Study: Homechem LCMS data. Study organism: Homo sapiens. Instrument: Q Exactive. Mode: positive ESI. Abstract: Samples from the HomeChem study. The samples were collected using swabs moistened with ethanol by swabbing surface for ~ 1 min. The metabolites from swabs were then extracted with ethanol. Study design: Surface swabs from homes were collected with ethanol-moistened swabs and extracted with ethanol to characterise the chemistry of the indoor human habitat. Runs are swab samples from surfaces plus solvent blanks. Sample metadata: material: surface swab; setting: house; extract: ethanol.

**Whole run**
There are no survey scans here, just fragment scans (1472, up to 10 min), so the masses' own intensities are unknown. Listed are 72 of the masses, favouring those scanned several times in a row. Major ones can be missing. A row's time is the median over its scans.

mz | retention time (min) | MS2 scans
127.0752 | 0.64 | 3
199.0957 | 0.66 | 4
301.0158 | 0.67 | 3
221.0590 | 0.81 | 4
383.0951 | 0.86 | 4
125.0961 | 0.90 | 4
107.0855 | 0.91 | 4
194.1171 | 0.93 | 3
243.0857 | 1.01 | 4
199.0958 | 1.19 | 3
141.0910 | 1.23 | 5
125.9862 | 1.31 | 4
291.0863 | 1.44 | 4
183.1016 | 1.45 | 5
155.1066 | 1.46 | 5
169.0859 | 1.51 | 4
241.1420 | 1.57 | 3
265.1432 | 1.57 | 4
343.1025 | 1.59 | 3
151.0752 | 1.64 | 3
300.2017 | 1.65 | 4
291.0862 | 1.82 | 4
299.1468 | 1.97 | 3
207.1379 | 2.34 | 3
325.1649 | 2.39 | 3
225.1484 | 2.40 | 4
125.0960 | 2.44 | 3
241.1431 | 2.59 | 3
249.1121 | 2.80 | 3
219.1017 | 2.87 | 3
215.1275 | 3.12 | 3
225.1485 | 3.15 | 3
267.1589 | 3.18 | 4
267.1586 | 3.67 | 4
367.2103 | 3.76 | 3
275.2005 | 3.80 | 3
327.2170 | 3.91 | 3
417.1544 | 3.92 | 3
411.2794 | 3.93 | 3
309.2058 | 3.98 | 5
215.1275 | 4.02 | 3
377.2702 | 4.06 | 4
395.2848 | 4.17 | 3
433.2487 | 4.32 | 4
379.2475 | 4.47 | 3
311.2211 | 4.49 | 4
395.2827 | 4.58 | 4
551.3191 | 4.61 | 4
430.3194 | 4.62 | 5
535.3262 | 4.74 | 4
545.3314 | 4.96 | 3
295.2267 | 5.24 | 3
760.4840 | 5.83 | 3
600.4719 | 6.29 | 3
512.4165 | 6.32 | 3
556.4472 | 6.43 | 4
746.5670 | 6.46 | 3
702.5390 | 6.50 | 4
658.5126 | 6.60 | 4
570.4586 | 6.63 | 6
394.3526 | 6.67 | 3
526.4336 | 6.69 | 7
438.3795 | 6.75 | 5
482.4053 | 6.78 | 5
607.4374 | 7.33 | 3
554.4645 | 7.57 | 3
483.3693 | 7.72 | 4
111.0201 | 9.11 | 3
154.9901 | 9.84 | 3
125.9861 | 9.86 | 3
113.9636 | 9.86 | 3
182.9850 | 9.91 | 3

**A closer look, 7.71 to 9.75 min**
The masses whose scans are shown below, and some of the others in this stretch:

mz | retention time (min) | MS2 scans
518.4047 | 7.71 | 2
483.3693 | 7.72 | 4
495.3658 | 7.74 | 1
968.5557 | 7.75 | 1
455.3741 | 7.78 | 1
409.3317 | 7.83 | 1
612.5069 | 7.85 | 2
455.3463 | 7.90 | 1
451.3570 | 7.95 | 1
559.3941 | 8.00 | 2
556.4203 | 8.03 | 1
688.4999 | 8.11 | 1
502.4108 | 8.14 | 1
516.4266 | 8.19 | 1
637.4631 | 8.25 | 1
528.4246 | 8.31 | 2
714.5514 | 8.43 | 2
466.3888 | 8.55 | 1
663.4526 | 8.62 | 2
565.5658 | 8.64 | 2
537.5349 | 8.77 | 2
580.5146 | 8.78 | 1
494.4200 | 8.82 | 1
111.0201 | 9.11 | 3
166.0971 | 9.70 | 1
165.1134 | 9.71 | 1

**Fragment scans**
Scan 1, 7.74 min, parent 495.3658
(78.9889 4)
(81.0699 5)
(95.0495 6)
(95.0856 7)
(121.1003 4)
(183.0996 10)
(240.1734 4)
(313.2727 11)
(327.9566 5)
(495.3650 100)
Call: Ion C27H52NaO6+, likely [M+Na]+ of C27H52O6; structure open. This ion alone may not settle the call.
Peak formulas, by exact mass:
495.3650 C27H52NaO6+ (precursor)
313.2727 C19H37O3+
183.0996 C8H16NaO3+
121.1003 C9H13+
95.0856 C7H11+
95.0495 C6H7O+
81.0699 C6H9+

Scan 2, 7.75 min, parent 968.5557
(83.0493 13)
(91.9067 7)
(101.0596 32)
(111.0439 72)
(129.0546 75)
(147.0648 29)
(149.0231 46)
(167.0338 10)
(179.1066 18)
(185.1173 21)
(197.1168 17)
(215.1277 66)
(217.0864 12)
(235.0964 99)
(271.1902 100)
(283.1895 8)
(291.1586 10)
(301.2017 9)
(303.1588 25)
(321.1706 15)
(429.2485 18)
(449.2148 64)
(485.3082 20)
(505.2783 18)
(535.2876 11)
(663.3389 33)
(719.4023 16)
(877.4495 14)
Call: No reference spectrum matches. Formula: undetermined. Fragments with one fitting formula: 129.0546 C6H9O3+, 111.0439 C6H7O2+, 101.0596 C5H9O2+, 83.0493 C5H7O+.

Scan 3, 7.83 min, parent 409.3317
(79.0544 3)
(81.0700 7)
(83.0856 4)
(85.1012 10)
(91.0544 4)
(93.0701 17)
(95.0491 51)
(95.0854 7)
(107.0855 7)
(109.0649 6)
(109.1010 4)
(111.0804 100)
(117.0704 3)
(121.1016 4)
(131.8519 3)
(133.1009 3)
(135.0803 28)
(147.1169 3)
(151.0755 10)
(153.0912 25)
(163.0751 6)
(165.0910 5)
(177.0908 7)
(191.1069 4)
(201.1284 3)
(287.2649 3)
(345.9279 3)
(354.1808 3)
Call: The ion is C25H45O4+.
Peak formulas, by exact mass:
191.1069 C12H15O2+
177.0908 C11H13O2+
165.0910 C10H13O2+
163.0751 C10H11O2+
153.0912 C9H13O2+
151.0755 C9H11O2+
135.0803 C9H11O+
111.0804 C7H11O+
109.0649 C7H9O+
107.0855 C8H11+
95.0854 C7H11+
95.0491 C6H7O+
93.0701 C7H9+
91.0544 C7H7+
85.1012 C6H13+
83.0856 C6H11+
81.0700 C6H9+

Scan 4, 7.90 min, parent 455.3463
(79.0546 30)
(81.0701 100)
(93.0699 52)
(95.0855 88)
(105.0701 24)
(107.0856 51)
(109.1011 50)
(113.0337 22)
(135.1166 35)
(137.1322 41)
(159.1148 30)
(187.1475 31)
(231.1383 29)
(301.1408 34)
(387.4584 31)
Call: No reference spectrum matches. Tentative formulas, best first: C25H47N2O5+ 0.14. Fragments with one fitting formula: 137.1322 C10H17+, 135.1166 C10H15+, 109.1011 C8H13+, 107.0856 C8H11+, 105.0701 C8H9+, 95.0855 C7H11+, 93.0699 C7H9+, 81.0701 C6H9+, 79.0546 C6H7+.

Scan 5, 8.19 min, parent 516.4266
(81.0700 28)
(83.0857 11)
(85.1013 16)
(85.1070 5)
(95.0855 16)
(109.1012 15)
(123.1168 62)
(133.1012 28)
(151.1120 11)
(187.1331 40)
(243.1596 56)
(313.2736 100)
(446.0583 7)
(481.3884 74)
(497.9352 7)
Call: Ion formula probably C29H58NO6+.
Peak formulas, by exact mass:
481.3884 C29H53O5+ (H2O + NH3 lost)
313.2736 C19H37O3+
243.1596 C13H23O4+
187.1331 C10H19O3+
151.1120 C10H15O+
133.1012 C10H13+
123.1168 C9H15+
109.1012 C8H13+
95.0855 C7H11+
85.1013 C6H13+
83.0857 C6H11+
81.0700 C6H9+

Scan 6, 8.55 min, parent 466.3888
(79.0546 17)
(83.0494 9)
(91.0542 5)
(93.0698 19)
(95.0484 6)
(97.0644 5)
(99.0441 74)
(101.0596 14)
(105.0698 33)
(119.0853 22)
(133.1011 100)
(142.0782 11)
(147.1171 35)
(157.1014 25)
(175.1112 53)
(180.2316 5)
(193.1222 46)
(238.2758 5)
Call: The ion is C28H52NO4+.
Peak formulas, by exact mass:
193.1222 C12H17O2+
175.1112 C12H15O+
157.1014 C12H13+
147.1171 C11H15+
142.0782 C11H10+•
133.1011 C10H13+
119.0853 C9H11+
105.0698 C8H9+
101.0596 C5H9O2+
99.0441 C5H7O2+
97.0644 C6H9O+
95.0484 C6H7O+
93.0698 C7H9+
91.0542 C7H7+
83.0494 C5H7O+
79.0546 C6H7+

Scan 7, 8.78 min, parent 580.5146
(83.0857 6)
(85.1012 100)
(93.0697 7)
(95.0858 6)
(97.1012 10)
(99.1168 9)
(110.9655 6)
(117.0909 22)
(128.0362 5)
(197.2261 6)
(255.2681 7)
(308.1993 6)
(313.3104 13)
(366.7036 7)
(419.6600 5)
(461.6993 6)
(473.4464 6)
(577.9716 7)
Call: Ion C32H70NO7+, likely [M+NH4]+ of C32H66O7; structure open.
Peak formulas, by exact mass:
313.3104 C20H41O2+
255.2681 C17H35O+
197.2261 C14H29+
117.0909 C6H13O2+
99.1168 C7H15+
97.1012 C7H13+
95.0858 C7H11+
93.0697 C7H9+
85.1012 C6H13+
83.0857 C6H11+
Ranked candidates for C32H66O7 [M+NH4]+:
CCCCCCCCCCCCCCOCC(C)OCC(C)OCC(C)OCC(C)OCC(C)OCC(C)O (in silico) 19%
something else 81%

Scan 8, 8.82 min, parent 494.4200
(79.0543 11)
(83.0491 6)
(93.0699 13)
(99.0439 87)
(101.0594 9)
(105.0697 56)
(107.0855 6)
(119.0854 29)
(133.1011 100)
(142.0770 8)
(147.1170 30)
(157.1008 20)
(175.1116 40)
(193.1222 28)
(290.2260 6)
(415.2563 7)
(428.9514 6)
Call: Ion formula probably C30H56NO4+.
Peak formulas, by exact mass:
193.1222 C12H17O2+
175.1116 C12H15O+
157.1008 C12H13+
147.1170 C11H15+
133.1011 C10H13+
119.0854 C9H11+
107.0855 C8H11+
105.0697 C8H9+
101.0594 C5H9O2+
99.0439 C5H7O2+
93.0699 C7H9+
83.0491 C5H7O+
79.0543 C6H7+

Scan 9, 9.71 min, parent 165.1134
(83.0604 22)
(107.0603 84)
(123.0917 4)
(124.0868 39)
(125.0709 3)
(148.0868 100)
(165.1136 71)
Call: The ion is C8H13N4+.
Peak formulas, by exact mass:
165.1136 C8H13N4+ (precursor)
148.0868 C8H10N3+ (NH3 lost)
124.0868 C6H10N3+ (C2H3N lost)
107.0603 C6H7N2+ (C2H6N2 lost)
83.0604 C4H7N2+ (C4H6N2 lost)

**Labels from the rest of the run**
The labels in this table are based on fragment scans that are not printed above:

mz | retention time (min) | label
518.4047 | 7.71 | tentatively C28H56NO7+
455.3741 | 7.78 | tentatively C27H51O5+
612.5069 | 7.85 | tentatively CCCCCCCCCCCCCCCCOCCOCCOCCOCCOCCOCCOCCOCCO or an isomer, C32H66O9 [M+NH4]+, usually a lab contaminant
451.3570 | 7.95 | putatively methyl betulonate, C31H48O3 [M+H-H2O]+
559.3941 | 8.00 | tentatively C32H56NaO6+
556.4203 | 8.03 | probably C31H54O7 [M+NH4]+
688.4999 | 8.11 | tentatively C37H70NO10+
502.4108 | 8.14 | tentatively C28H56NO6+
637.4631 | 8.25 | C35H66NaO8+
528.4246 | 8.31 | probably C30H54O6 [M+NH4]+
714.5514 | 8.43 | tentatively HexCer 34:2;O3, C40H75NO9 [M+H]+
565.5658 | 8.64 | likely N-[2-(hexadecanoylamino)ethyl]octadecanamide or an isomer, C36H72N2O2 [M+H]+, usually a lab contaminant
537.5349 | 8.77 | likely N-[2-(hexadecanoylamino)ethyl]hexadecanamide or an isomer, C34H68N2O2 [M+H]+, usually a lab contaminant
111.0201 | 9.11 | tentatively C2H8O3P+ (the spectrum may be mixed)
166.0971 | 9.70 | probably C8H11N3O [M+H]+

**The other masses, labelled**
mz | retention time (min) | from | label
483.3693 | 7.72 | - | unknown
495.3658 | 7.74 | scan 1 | probably C27H52O6 [M+Na]+
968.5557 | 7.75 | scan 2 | unknown
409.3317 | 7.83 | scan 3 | C25H45O4+
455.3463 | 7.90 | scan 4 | unknown
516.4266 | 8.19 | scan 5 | tentatively C29H58NO6+
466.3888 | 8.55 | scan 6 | C28H52NO4+
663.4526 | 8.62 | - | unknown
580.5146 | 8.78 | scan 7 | probably C32H66O7 [M+NH4]+
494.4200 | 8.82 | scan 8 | tentatively C30H56NO4+
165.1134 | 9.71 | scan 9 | C8H13N4+